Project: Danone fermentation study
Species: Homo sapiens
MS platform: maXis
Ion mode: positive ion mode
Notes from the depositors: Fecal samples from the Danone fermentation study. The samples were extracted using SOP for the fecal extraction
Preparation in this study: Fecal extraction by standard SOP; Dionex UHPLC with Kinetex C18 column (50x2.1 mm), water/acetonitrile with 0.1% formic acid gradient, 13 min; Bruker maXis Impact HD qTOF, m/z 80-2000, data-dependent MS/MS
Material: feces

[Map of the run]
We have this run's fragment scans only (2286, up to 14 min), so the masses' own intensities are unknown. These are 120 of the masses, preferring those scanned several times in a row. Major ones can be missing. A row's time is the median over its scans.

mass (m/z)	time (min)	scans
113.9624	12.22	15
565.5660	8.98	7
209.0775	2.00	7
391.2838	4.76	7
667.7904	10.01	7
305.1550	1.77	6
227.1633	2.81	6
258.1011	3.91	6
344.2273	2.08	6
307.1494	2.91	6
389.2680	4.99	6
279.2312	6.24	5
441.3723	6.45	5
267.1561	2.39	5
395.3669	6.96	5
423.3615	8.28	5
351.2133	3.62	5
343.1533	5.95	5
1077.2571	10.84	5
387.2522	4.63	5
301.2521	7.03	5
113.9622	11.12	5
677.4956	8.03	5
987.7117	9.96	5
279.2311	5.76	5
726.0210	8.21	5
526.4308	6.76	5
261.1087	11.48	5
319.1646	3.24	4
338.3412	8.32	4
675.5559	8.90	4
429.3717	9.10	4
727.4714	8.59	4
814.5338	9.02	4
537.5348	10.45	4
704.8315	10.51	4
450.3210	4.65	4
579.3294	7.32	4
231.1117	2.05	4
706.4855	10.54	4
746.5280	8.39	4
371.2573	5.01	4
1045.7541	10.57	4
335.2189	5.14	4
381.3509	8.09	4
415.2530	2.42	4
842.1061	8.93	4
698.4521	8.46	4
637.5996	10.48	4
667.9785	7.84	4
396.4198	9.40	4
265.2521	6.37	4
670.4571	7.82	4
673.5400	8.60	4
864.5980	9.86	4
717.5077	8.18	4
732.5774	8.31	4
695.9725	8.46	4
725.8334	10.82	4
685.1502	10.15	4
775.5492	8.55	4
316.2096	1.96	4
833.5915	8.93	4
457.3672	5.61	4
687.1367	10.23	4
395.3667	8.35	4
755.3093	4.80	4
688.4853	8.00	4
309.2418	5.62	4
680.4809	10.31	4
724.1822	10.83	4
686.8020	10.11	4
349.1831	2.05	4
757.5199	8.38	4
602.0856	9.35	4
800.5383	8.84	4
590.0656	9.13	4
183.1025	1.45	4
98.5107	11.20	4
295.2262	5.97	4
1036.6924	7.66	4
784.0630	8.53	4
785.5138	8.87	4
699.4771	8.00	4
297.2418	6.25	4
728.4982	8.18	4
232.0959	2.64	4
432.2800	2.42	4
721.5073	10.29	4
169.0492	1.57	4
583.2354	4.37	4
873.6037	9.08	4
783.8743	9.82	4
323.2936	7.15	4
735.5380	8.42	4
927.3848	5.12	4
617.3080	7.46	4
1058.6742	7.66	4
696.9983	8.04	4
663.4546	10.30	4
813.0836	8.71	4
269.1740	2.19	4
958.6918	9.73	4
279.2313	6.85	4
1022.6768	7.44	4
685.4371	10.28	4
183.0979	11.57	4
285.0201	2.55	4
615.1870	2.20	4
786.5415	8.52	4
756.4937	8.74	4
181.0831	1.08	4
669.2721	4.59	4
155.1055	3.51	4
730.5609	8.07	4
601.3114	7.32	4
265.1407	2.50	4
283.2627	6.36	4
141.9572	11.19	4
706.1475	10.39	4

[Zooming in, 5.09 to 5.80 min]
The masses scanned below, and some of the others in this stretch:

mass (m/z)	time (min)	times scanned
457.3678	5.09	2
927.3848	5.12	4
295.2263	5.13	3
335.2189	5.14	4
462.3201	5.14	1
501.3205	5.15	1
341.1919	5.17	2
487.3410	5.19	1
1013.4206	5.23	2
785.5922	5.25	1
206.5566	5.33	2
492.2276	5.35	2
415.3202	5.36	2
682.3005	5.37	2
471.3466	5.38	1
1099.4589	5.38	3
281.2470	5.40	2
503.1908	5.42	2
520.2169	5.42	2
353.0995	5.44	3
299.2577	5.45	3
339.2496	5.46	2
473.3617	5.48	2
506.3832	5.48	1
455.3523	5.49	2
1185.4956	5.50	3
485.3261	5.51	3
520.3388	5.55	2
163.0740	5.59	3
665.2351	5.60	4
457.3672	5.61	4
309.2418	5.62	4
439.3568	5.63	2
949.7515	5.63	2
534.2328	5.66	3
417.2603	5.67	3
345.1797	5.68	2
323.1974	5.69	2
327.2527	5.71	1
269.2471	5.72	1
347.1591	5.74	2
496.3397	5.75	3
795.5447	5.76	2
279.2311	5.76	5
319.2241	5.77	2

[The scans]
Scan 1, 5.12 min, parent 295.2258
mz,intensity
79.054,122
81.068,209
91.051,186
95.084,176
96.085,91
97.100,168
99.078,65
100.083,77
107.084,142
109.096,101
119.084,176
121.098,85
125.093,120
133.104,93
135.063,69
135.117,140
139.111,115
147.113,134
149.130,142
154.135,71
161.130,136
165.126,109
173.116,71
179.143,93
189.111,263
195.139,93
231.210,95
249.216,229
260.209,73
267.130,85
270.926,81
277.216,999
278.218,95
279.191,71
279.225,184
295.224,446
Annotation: Ion formula C18H31O3+; adduct and structure open.
Peaks: 79.054 C6H7+; 81.068 C6H9+; 95.084 C7H11+; 97.100 C7H13+; 107.084 C8H11+; 119.084 C9H11+; 135.117 C10H15+; 139.111 C9H15O+; 165.126 C11H17O+; 173.116 C9H17O3+; 179.143 C12H19O+; 231.210 C17H27+ loss of CH2O2 + H2O; 277.216 C18H29O2+ loss of H2O; 295.224 C18H31O3+ precursor

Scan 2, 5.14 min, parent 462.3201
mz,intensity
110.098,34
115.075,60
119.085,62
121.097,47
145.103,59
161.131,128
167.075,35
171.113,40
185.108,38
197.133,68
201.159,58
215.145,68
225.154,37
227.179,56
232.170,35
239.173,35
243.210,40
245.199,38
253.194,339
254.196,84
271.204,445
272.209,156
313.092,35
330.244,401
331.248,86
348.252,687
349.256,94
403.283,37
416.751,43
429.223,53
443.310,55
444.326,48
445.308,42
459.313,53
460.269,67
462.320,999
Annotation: C27H44NO5+; most likely C27H43NO5 as [M+H]+. No structure assigned.
Peaks: 115.075 C6H11O2+; 119.085 C9H11+; 161.131 C12H17+; 227.179 C17H23+; 243.210 C18H27+; 253.194 C19H25+; 271.204 C19H27O+; 348.252 C21H34NO3+; 403.283 C25H39O4+ loss of C2H5NO; 462.320 C27H44NO5+ precursor

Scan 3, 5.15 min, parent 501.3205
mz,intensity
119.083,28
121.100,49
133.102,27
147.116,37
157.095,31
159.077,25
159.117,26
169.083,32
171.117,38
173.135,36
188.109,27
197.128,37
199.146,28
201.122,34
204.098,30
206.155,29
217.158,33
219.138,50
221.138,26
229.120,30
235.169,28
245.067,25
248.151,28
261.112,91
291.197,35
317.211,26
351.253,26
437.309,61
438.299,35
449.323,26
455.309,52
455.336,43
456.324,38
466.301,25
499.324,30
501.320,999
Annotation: Ion formula probably C30H45O6+.

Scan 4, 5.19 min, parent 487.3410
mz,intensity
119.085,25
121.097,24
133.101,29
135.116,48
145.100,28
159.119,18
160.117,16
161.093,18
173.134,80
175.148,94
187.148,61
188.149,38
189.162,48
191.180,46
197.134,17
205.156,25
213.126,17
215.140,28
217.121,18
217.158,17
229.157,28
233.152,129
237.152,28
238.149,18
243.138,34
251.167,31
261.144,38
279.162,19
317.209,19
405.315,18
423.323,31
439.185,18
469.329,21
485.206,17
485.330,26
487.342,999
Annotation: C30H47O5+; most likely C30H46O5 as [M+H]+. No structure assigned. Likely class: Prenol lipids.
Peaks: 119.085 C9H11+; 133.101 C10H13+; 135.116 C10H15+; 145.100 C11H13+; 175.148 C13H19+; 187.148 C14H19+; 189.162 C14H21+; 205.156 C14H21O+; 213.126 C15H17O+; 217.121 C14H17O2+; 217.158 C15H21O+; 229.157 C16H21O+; 233.152 C15H21O2+; 243.138 C16H19O2+; 317.209 C20H29O3+; 405.315 C29H41O+; 423.323 C29H43O2+ loss of CH2O2 + H2O; 469.329 C30H45O4+ loss of H2O; 487.342 C30H47O5+ precursor

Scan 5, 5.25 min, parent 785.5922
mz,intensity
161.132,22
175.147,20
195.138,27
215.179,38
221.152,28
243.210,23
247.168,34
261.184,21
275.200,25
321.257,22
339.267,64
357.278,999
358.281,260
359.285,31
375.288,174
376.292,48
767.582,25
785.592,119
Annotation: Ion formula C48H81O8+; adduct and structure open. Likely class: Steroids and steroid derivatives.
Peaks: 339.267 C24H35O+; 357.278 C24H37O2+; 375.288 C24H39O3+; 785.592 C48H81O8+ precursor

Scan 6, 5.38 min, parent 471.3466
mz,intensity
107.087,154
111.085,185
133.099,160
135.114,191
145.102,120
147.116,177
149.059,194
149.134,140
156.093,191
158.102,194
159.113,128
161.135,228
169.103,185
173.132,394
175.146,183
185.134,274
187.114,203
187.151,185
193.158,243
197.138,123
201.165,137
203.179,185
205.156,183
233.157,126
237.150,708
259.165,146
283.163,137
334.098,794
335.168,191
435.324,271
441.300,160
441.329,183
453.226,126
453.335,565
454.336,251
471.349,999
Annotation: Neutral losses: H2O to 453.335, 2 H2O to 435.324. By mass alone: 173.132 C13H17+, 147.116 C11H15+.

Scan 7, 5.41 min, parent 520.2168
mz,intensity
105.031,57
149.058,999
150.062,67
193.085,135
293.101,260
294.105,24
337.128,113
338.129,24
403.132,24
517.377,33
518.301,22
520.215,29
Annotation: C26H34NO10+; most likely C26H30O10 as [M+NH4]+. No structure assigned. Likely class: Benzene and substituted derivatives.
Possible structures for C26H30O10 [M+NH4]+ (probability): O=C(CCC(=O)OCCOCCOC(=O)c1ccccc1)OCCOCCOC(=O)c1ccccc1 (in silico) 0.23; other 0.77
Peaks: 149.058 C9H9O2+; 193.085 C11H13O3+; 293.101 C15H17O6+; 520.215 C26H34NO10+ precursor

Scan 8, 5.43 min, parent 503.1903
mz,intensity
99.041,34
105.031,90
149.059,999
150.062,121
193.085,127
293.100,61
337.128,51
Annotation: Comes out with scan 7, and together they fit one molecule, C26H30O10, as [M+NH4]+ there and [M+H]+ here. The ion is then C26H31O10+.
Possible structures for C26H30O10 [M+H]+ (probability): O=C(CCC(=O)OCCOCCOC(=O)c1ccccc1)OCCOCCOC(=O)c1ccccc1 (in silico) 0.22; other 0.78
Peaks: 149.059 C9H9O2+; 193.085 C11H13O3+; 293.100 C15H17O6+; 337.128 C17H21O7+

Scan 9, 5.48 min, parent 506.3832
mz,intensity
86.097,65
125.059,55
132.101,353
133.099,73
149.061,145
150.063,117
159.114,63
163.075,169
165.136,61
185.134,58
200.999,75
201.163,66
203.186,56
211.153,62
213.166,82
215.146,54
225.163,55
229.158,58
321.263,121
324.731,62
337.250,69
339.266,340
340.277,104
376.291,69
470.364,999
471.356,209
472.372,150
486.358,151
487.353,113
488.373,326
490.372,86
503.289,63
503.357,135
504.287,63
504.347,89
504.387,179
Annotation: C30H52NO5+; most likely C30H51NO5 as [M+H]+. No structure assigned.

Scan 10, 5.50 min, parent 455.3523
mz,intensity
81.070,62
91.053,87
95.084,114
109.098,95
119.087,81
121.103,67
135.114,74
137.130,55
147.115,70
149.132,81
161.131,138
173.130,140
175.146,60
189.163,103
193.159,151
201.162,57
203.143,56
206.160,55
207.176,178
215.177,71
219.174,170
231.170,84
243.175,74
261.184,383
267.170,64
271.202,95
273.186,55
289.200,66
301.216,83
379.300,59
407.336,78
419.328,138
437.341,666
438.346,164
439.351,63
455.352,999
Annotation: Ion formula C30H47O3+; adduct and structure open. Likely class: Prenol lipids.
Peaks: 81.070 C6H9+; 91.053 C7H7+; 95.084 C7H11+; 149.132 C11H17+; 161.131 C12H17+; 173.130 C13H17+; 175.146 C13H19+; 189.163 C14H21+; 201.162 C15H21+; 215.177 C16H23+; 219.174 C15H23O+; 261.184 C17H25O2+; 271.202 C19H27O+; 379.300 C27H39O+ loss of C3H8O2; 419.328 C30H43O+ loss of 2 H2O; 437.341 C30H45O2+ loss of H2O; 455.352 C30H47O3+ precursor

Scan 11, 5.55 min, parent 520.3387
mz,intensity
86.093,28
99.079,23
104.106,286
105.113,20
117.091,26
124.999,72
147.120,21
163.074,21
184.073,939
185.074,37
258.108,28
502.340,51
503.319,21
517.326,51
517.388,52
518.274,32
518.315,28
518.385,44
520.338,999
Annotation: Level 3: LPC 18:2 | C26H50NO7P | [M+H]+. Double-bond position and branching are not determined.
Peaks: 104.106 C5H14NO+; 124.999 C2H6O4P+; 184.073 C5H15NO4P+; 520.338 C26H51NO7P+ precursor

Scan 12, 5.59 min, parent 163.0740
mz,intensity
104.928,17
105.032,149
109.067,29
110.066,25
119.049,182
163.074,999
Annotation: Ion formula C10H11O2+; adduct and structure open.
Peaks: 105.032 C7H5O+ loss of C3H6O; 119.049 C8H7O+ loss of C2H4O; 163.074 C10H11O2+ precursor

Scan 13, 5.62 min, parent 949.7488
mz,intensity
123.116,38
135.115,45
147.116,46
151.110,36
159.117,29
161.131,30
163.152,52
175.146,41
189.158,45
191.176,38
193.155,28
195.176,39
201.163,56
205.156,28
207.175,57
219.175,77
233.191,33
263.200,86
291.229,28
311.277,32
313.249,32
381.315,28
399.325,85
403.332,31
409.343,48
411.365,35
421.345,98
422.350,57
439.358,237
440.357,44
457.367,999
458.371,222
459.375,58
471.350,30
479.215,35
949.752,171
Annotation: Ion formula probably C60H101O8+.
Peaks: 147.116 C11H15+; 175.146 C13H19+; 201.163 C15H21+; 263.200 C17H27O2+; 399.325 C27H43O2+; 409.343 C29H45O+; 421.345 C30H45O+; 457.367 C30H49O3+; 949.752 C60H101O8+ precursor

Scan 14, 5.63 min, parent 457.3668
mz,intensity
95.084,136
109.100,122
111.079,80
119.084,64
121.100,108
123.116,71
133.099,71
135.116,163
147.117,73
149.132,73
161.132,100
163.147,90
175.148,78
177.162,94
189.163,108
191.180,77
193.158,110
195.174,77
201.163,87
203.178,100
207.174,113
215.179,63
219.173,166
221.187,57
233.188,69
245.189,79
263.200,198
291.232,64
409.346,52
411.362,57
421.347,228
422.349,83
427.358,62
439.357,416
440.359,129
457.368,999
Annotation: Ion formula C30H49O3+; adduct and structure open.
Peaks: 95.084 C7H11+; 109.100 C8H13+; 111.079 C7H11O+; 119.084 C9H11+; 121.100 C9H13+; 123.116 C9H15+; 133.099 C10H13+; 135.116 C10H15+; 147.117 C11H15+; 149.132 C11H17+; 161.132 C12H17+; 163.147 C12H19+; 175.148 C13H19+; 177.162 C13H21+; 189.163 C14H21+; 193.158 C13H21O+; 195.174 C13H23O+; 201.163 C15H21+; 203.178 C15H23+; 207.174 C14H23O+; 215.179 C16H23+; 219.173 C15H23O+; 221.187 C15H25O+; 233.188 C16H25O+; 245.189 C17H25O+; 263.200 C17H27O2+; 291.232 C19H31O2+; 409.346 C29H45O+ loss of CH4O2; 411.362 C29H47O+ loss of CH2O2; 439.357 C30H47O2+ loss of H2O; 457.368 C30H49O3+ precursor

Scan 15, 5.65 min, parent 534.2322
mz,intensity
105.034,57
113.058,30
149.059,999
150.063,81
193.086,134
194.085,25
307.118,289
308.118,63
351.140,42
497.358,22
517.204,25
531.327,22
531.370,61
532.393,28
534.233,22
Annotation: Ion formula C27H36NO10+; adduct and structure open. Likely class: Benzene and substituted derivatives.
Peaks: 149.059 C9H9O2+; 193.086 C11H13O3+; 351.140 C18H23O7+; 534.233 C27H36NO10+ precursor

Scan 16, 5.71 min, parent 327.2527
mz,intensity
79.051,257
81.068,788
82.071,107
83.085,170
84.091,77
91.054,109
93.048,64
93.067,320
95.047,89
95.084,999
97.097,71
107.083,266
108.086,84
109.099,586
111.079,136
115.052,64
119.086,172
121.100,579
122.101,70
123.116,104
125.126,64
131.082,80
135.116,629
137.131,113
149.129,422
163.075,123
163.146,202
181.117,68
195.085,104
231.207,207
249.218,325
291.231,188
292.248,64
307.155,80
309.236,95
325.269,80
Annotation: Ion formula C19H35O4+; adduct and structure open. This ion alone may not settle the call.
Peaks: 83.085 C6H11+; 91.054 C7H7+; 95.084 C7H11+; 111.079 C7H11O+; 121.100 C9H13+; 123.116 C9H15+; 135.116 C10H15+; 137.131 C10H17+; 163.075 C10H11O2+; 249.218 C17H29O+ loss of C2H6O3; 291.231 C19H31O2+ loss of 2 H2O

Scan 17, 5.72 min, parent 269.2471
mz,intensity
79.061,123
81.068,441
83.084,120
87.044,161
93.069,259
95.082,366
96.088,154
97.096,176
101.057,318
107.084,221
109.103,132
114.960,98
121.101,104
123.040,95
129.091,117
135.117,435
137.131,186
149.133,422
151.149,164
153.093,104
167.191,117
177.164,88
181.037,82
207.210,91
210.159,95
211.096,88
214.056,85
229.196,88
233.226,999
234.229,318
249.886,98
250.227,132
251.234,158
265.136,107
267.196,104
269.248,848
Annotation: Candidate ion formulas, none certain: C17H33O2+ 0.87. Top candidate: [M+H]+ of C17H32O2. Under C17H33O2+: fragment formulas: 251.234 C17H31O+, 233.226 C17H29+, 207.210 C15H27+, 137.131 C10H17+, 135.117 C10H15+, 129.091 C7H13O2+, 121.101 C9H13+, 107.084 C8H11+, 93.069 C7H9+, 87.044 C4H7O2+, 83.084 C6H11+, 81.068 C6H9+. Neutral losses: 2 H2O to 233.226.

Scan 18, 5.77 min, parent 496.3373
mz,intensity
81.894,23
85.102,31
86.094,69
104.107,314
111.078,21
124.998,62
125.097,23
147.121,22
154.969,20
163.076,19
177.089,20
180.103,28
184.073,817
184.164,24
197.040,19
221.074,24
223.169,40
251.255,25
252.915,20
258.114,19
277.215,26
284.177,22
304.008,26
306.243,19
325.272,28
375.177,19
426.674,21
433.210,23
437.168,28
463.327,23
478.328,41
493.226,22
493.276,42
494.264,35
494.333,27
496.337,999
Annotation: Level 3: LPC 16:0 | C24H50NO7P | [M+H]+.
Peaks: 104.107 C5H14NO+; 124.998 C2H6O4P+; 223.169 C14H23O2+; 478.328 C24H49NO6P+ loss of H2O; 496.337 C24H51NO7P+ precursor

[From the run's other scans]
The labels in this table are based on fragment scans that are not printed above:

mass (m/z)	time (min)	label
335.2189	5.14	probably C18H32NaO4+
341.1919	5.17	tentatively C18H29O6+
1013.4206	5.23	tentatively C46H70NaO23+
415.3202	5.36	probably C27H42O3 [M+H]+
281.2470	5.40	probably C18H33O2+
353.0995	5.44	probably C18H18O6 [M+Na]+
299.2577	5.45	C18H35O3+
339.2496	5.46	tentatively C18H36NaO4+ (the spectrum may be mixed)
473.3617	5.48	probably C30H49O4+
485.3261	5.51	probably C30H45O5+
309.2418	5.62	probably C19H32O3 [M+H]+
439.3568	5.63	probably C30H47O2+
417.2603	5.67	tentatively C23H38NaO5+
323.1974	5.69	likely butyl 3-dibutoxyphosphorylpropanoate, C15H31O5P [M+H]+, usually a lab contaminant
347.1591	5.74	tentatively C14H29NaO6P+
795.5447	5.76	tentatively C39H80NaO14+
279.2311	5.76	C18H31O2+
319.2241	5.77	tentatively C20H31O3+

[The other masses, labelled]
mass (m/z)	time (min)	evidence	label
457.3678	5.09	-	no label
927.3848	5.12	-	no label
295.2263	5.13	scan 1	C18H31O3+
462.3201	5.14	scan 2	probably C27H43NO5 [M+H]+
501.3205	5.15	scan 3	tentatively C30H45O6+
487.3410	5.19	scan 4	probably C30H46O5 [M+H]+
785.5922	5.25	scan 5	C48H81O8+
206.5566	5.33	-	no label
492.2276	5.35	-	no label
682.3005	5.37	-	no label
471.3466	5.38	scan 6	no label
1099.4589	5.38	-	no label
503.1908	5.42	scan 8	probably C26H30O10 [M+H]+
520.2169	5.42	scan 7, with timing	probably [M+NH4]+ of the molecule that gives 503.1908 (C26H30O10)
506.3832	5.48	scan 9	probably C30H51NO5 [M+H]+
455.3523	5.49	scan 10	C30H47O3+
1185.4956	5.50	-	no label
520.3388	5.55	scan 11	LPC 18:2, C26H50NO7P [M+H]+
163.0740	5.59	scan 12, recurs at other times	C10H11O2+ (perhaps background, or a peak's tail)
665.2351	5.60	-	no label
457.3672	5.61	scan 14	C30H49O3+
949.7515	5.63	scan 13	tentatively C60H101O8+
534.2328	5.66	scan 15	C27H36NO10+
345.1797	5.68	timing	probably [M+Na]+ of the molecule that gives 323.1974 (likely butyl 3-dibutoxyphosphorylpropanoate), usually a lab contaminant
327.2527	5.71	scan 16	probably C19H35O4+
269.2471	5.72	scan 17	no label
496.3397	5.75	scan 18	LPC 16:0, C24H50NO7P [M+H]+

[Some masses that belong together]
- At 5.42 min, 2 masses probably come from one molecule, C26H30O10: 503.1908 [M+H]+ and 520.2169 [M+NH4]+.
- At 5.69 min, 2 masses probably come from one molecule, likely butyl 3-dibutoxyphosphorylpropanoate (C15H31O5P), usually a lab contaminant: 323.1974 [M+H]+ and 345.1797 [M+Na]+.